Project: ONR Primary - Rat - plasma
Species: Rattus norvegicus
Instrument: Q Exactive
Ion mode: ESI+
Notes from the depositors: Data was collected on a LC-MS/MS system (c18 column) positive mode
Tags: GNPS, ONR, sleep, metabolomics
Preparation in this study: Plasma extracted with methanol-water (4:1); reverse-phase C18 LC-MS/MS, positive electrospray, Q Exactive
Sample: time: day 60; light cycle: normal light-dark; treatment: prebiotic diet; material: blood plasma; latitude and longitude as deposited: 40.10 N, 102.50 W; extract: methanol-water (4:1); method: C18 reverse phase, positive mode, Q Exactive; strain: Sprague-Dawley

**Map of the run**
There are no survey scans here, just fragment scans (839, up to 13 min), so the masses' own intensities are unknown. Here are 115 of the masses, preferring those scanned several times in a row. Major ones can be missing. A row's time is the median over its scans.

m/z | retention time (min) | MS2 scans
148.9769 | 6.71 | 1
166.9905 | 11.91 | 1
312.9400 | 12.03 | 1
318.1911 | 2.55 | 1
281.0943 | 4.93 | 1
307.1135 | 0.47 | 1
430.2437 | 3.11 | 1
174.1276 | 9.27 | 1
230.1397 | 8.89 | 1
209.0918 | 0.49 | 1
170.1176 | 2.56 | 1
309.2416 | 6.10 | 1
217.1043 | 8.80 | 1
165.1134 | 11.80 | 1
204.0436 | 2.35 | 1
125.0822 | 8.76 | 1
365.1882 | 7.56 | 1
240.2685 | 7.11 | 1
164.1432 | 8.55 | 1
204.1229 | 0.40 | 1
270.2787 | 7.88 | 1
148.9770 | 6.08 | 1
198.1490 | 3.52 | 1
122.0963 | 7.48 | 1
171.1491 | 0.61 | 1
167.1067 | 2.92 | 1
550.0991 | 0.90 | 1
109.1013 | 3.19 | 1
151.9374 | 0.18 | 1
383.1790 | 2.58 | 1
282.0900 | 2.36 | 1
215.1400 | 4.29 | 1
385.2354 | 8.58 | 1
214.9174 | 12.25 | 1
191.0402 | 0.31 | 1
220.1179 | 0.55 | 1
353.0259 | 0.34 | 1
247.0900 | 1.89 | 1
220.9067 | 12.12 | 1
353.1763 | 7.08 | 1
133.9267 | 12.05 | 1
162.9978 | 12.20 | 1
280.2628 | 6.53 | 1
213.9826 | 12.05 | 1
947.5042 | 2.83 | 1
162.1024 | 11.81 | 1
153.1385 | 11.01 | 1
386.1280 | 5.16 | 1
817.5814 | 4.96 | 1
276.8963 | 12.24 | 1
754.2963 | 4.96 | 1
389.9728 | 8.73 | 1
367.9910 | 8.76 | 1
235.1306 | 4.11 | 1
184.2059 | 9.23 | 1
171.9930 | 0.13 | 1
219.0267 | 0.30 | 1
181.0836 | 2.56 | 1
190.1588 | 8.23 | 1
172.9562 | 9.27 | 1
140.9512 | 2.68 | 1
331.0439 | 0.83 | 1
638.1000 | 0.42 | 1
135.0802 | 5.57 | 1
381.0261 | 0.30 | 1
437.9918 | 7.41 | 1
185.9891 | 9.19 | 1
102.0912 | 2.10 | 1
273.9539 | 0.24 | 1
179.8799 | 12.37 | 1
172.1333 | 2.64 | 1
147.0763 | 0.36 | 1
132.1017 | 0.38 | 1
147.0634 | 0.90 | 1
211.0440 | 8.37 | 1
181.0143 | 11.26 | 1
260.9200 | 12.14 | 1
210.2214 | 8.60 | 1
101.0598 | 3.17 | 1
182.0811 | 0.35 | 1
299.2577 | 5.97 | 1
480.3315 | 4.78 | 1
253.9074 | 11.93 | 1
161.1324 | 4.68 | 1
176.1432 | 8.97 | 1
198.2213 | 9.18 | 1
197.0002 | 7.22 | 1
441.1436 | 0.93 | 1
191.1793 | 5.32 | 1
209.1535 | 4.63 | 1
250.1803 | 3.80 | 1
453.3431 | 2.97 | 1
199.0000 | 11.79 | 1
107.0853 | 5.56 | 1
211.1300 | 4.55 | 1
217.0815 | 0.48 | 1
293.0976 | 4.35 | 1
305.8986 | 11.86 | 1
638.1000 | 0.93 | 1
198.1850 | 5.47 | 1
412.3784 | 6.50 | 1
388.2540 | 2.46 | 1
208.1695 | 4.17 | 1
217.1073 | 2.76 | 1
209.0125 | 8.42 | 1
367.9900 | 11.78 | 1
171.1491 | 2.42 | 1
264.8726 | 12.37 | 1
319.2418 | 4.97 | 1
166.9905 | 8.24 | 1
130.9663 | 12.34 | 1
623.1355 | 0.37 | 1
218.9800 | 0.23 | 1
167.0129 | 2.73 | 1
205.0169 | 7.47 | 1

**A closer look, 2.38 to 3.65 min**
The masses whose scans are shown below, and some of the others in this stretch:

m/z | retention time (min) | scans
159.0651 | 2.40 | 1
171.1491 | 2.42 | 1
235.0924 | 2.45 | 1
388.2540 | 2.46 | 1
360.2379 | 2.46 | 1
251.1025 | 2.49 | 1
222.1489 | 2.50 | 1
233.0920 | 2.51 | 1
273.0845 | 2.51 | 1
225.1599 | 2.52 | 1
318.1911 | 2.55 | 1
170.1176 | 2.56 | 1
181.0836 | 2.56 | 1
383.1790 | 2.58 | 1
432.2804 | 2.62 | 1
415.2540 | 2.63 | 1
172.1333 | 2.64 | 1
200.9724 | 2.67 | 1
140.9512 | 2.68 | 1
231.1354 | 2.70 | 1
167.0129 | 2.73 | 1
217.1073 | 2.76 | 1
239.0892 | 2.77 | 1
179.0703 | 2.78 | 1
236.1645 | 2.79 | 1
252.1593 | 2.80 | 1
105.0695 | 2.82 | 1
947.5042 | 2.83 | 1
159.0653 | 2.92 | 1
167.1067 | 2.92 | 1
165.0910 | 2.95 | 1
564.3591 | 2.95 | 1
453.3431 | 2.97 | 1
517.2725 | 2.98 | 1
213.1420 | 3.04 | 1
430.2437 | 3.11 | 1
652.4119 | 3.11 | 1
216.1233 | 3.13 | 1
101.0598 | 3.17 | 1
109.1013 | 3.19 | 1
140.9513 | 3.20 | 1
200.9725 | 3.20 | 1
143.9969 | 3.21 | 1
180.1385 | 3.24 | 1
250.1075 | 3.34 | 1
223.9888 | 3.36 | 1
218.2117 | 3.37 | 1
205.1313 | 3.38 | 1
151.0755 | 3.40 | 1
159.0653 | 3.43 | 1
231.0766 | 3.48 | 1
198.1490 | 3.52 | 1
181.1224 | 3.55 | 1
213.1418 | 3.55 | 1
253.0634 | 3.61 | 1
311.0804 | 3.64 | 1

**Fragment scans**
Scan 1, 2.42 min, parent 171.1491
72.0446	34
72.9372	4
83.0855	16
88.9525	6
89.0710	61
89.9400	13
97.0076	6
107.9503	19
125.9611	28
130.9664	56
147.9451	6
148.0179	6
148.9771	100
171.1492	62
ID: Tentative composition C9H19N2O+. Much of the strong signal is not assigned to this ion.

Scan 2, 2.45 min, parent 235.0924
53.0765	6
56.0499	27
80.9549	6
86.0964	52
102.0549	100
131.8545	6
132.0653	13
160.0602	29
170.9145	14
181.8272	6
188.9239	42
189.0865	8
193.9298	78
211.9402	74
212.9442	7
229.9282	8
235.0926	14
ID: Tentatively Ethylenediaminetriacetic acid, O=C(O)CNCCN(CC(=O)O)CC(=O)O (C8H14N2O6, [M+H]+). A better scan would help confirm this.
Assigned peaks: 56.0499 C3H6N+ | 86.0964 C5H12N+ | 102.0549 C4H8NO2+ | 132.0653 C5H10NO3+ | 160.0602 C6H10NO4+ (C2H5NO2 lost) | 189.0865 C7H13N2O4+ (CH2O2 lost) | 235.0926 C8H15N2O6+ (precursor)
Chance of each structure for C8H14N2O6 [M+H]+: 62% Ethylenediaminetriacetic acid, O=C(O)CNCCN(CC(=O)O)CC(=O)O | 38% other

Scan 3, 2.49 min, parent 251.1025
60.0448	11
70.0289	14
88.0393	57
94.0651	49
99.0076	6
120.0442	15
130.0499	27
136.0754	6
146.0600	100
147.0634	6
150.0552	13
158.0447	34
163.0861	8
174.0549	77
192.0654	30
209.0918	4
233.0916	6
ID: [M+H]+ of C12H14N2O4; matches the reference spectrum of C(C(=O)c1ccccc1N)C(NC(C)=O)C(=O)O.
Assigned peaks: 60.0448 C2H6NO+ | 70.0289 C3H4NO+ | 88.0393 C3H6NO2+ | 94.0651 C6H8N+ (*c1ccccc1N) | 99.0076 C4H3O3+ | 120.0442 C7H6NO+ (*C(=O)c1ccccc1N) | 130.0499 C5H8NO3+ (*CC(NC(C)=O)C(=O)O) | 136.0754 C8H10NO+ (*CC(=O)c1ccccc1N) | 146.0600 C9H8NO+ | 150.0552 C8H8NO2+ | 158.0447 C6H8NO4+ (*C(=O)CC(NC(C)=O)C(=O)O) | 163.0861 C9H11N2O+ (C3H4O3 lost) | 174.0549 C10H8NO2+ (C2H7NO2 lost) | 192.0654 C10H10NO3+ (*C(CC(=O)c1ccccc1N)C(=O)O) | 209.0918 C10H13N2O3+ (C2H2O lost) | 233.0916 C12H13N2O3+ (H2O lost)

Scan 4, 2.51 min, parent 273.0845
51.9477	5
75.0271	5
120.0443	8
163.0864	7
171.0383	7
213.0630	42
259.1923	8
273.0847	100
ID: Appears at about the same time as scan 3, and together they fit one molecule, C12H14N2O4, as [M+H]+ there and [M+Na]+ here. That would make the ion C12H14N2NaO4+.
Assigned peaks: 120.0443 C7H6NO+ | 163.0864 C9H11N2O+ | 171.0383 C4H8N2NaO4+ | 213.0630 C10H10N2NaO2+ (C2H4O2 lost) | 273.0847 C12H14N2NaO4+ (precursor)

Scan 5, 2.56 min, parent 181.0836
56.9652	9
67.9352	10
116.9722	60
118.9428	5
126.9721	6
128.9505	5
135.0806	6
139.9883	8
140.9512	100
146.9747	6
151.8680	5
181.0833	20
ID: Reads as inorganic or metal-containing ion.

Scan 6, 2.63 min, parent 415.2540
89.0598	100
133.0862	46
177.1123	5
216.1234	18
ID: [M+H]+ of C18H38O10, probably Nonaethylene glycol, OCCOCCOCCOCCOCCOCCOCCOCCOCCO. Class: Organooxygen compounds.
Assigned peaks: 89.0598 C4H9O2+ (*CCOCCO) | 133.0862 C6H13O3+ (*CCOCCOCCO) | 177.1123 C8H17O4+ (*CCOCCOCCOCCO)
Chance of each structure for C18H38O10 [M+H]+: 90% Nonaethylene glycol, OCCOCCOCCOCCOCCOCCOCCOCCOCCO | 10% other

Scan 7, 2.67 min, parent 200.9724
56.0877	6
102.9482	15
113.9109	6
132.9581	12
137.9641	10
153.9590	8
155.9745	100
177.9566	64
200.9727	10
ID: Reads as inorganic or metal-containing ion.

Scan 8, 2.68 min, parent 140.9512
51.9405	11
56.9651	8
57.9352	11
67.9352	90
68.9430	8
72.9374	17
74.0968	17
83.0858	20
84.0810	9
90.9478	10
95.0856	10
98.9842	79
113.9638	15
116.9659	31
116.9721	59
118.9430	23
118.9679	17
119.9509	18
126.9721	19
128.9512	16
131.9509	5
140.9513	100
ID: Reads as inorganic or metal-containing ion.

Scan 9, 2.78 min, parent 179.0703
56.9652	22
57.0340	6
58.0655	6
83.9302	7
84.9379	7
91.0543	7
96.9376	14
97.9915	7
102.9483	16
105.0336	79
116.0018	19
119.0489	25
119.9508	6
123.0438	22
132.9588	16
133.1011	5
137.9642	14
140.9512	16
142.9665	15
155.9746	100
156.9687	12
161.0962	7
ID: Tentative composition C10H11O3+.

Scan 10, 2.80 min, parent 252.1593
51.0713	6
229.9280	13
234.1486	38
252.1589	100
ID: Likely formula C14H21NO3 ([M+H]+, ion C14H22NO3+).
Assigned peaks: 234.1486 C14H20NO2+ (H2O lost) | 252.1589 C14H22NO3+ (precursor)
Chance of each structure for C14H21NO3 [M+H]+: 26% (2,3-dimethoxyphenyl)-piperidin-4-ylmethanol, COc1cccc(C(O)C2CCNCC2)c1OC | 74% other

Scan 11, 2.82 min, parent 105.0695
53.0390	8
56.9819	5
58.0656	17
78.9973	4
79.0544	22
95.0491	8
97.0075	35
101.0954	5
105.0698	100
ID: Ion formula C8H9+; adduct and structure open.

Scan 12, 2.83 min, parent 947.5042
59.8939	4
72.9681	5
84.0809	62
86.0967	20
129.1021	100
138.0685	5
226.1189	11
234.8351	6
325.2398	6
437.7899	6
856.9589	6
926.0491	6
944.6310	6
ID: Unassigned.

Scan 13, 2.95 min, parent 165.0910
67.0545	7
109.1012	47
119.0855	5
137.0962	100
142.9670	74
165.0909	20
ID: Likely formula C10H12O2 ([M+H]+, ion C10H13O2+).
Assigned peaks: 67.0545 C5H7+ (C5H6O2 lost) | 109.1012 C8H13+ (C2O2 lost) | 119.0855 C9H11+ (CH2O2 lost) | 137.0962 C9H13O+ (CO lost) | 165.0909 C10H13O2+ (precursor)
Chance of each structure for C10H12O2 [M+H]+: 49% Duroquinone, CC1=C(C)C(=O)C(C)=C(C)C1=O | 51% other

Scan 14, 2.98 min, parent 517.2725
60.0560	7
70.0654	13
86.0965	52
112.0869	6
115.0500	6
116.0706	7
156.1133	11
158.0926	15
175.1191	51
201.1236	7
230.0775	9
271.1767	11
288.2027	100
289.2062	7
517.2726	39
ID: Likely formula C20H36N8O8 ([M+H]+, ion C20H37N8O8+).
Assigned peaks: 70.0654 C4H8N+ | 86.0965 C5H12N+ | 112.0869 C5H10N3+ | 115.0500 C4H7N2O2+ | 116.0706 C5H10NO2+ | 156.1133 C7H14N3O+ | 158.0926 C6H12N3O2+ | 175.1191 C6H15N4O2+ | 201.1236 C9H17N2O3+ | 271.1767 C12H23N4O3+ | 288.2027 C12H26N5O3+ | 517.2726 C20H37N8O8+ (precursor)

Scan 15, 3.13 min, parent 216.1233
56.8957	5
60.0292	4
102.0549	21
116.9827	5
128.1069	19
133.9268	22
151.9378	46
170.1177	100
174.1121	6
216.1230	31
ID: Tentative composition C10H18NO4+.
Assigned peaks: 102.0549 C4H8NO2+ | 128.1069 C7H14NO+ (C3H4O3 lost) | 170.1177 C9H16NO2+ (CH2O2 lost) | 174.1121 C8H16NO3+ (C2H2O lost) | 216.1230 C10H18NO4+ (precursor)

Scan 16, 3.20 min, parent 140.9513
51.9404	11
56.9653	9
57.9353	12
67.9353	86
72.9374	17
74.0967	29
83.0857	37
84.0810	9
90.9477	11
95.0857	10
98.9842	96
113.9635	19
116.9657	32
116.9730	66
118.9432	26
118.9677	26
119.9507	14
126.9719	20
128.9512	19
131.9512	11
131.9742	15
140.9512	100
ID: Reads as inorganic or metal-containing ion.

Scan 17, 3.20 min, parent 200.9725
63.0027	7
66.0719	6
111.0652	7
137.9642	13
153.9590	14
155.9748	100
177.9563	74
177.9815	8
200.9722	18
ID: Reads as inorganic or metal-containing ion.

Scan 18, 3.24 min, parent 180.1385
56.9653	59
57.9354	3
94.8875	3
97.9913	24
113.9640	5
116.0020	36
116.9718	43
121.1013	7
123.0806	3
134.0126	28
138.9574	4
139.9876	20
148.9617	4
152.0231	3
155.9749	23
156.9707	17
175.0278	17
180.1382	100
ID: Not annotated.

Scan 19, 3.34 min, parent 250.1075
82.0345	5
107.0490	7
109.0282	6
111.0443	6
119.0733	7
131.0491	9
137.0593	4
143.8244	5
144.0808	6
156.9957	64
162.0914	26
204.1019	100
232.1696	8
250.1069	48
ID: Tentative composition C13H16NO4+.
Assigned peaks: 107.0490 C7H7O+ | 109.0282 C6H5O2+ | 111.0443 C6H7O2+ | 131.0491 C9H7O+ | 137.0593 C8H9O2+ | 144.0808 C10H10N+ | 162.0914 C10H12NO+ (C3H4O3 lost) | 204.1019 C12H14NO2+ (CH2O2 lost) | 250.1069 C13H16NO4+ (precursor)

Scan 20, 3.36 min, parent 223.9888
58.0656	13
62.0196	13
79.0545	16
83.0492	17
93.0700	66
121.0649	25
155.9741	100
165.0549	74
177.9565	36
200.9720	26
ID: No confident match or formula.

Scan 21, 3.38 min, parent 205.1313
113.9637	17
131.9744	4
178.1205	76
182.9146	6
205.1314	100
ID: Tentative composition C10H18N2NaO+. A better scan would help confirm this.
Assigned peaks: 178.1205 C9H17NNaO+ (HCN lost) | 205.1314 C10H18N2NaO+ (precursor)

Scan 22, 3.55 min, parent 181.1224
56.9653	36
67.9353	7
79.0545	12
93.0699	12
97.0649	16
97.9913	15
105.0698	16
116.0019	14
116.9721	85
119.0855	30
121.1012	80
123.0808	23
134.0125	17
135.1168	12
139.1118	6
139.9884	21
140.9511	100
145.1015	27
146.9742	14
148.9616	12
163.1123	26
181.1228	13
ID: Tentative composition C11H17O2+. A better scan would help confirm this. Much of the strong signal is not assigned to this ion.

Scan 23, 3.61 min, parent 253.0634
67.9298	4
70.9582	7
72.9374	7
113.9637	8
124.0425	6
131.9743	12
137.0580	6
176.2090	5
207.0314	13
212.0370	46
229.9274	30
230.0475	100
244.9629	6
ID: Reads as iron adduct ion (FeC10H17N2O2+).

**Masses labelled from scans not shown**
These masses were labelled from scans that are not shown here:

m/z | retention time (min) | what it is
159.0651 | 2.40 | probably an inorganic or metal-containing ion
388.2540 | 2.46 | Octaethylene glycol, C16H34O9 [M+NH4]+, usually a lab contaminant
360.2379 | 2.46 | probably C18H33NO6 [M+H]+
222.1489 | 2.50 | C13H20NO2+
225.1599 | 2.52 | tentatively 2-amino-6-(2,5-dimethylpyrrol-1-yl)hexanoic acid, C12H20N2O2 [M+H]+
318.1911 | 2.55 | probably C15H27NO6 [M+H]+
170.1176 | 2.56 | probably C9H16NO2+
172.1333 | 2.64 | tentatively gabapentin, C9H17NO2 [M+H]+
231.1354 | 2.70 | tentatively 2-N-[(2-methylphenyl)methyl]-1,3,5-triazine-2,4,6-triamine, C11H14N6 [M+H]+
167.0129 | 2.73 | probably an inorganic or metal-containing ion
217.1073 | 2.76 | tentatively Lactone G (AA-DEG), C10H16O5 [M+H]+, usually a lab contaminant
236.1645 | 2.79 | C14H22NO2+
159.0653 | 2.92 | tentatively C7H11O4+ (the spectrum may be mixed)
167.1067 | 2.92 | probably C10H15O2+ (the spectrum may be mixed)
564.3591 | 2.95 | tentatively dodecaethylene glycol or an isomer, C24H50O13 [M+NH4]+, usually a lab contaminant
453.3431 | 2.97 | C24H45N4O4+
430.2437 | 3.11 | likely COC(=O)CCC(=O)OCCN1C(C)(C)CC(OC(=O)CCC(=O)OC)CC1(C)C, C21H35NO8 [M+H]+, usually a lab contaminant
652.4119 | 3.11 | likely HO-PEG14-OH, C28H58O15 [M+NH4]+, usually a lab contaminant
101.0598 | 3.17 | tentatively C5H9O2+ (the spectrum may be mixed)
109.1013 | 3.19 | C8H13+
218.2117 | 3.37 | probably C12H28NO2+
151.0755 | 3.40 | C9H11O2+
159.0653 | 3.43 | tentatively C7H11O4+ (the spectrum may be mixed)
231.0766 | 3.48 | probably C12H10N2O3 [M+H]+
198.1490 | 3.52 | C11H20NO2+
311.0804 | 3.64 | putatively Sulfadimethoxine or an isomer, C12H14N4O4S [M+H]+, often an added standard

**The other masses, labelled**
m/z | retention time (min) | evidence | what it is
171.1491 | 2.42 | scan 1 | tentatively C9H19N2O+ (the spectrum may be mixed)
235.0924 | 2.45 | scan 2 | tentatively Ethylenediaminetriacetic acid, C8H14N2O6 [M+H]+
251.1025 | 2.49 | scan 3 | putatively CC(=O)NC(CC(=O)c1ccccc1N)C(=O)O, C12H14N2O4 [M+H]+
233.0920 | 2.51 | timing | probably [M+H-H2O]+ of the molecule that gives 251.1025 (putatively CC(=O)NC(CC(=O)c1ccccc1N)C(=O)O)
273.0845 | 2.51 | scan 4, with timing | probably [M+Na]+ of the molecule that gives 251.1025 (putatively CC(=O)NC(CC(=O)c1ccccc1N)C(=O)O)
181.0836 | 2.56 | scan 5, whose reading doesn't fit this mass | unknown
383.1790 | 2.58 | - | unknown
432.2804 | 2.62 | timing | probably [M+NH4]+ of the molecule that gives 415.2540 (likely Nonaethylene glycol), usually a lab contaminant
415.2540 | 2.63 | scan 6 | likely Nonaethylene glycol, C18H38O10 [M+H]+, usually a lab contaminant
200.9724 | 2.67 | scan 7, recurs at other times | probably an inorganic or metal-containing ion (perhaps background, or a peak's tail)
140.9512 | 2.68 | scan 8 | probably an inorganic or metal-containing ion
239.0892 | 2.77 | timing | probably [M+Na]+ of the molecule that gives 217.1073 (tentatively Lactone G (AA-DEG)), usually a lab contaminant
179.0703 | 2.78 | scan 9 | tentatively C10H11O3+
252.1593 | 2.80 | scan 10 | probably C14H21NO3 [M+H]+
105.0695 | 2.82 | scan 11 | probably C8H9+
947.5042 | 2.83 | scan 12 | unknown
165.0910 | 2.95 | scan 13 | probably C10H12O2 [M+H]+
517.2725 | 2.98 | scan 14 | probably C20H36N8O8 [M+H]+
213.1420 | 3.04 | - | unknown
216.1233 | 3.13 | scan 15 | tentatively C10H18NO4+
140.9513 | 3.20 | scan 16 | probably an inorganic or metal-containing ion
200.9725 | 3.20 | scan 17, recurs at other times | probably an inorganic or metal-containing ion (perhaps background, or a peak's tail)
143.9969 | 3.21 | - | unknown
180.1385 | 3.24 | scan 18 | unknown
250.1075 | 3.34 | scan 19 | tentatively C13H16NO4+
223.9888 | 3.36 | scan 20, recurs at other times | unknown (perhaps background, or a peak's tail)
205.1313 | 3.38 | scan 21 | tentatively C10H18N2NaO+
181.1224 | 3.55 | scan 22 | tentatively C11H17O2+ (the spectrum may be mixed)
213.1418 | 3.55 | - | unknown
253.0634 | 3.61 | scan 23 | probably an iron adduct ion

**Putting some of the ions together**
- At 2.49 min, 3 masses probably come from one molecule, putatively CC(=O)NC(CC(=O)c1ccccc1N)C(=O)O (C12H14N2O4): 251.1025 [M+H]+, 273.0845 [M+Na]+ and 233.0920 [M+H-H2O]+.
- At 2.63 min, 2 masses probably come from one molecule, likely Nonaethylene glycol (C18H38O10), usually a lab contaminant: 415.2540 [M+H]+ and 432.2804 [M+NH4]+.
- At 2.76 min, 2 masses probably come from one molecule, tentatively Lactone G (AA-DEG) (C10H16O5), usually a lab contaminant: 217.1073 [M+H]+ and 239.0892 [M+Na]+.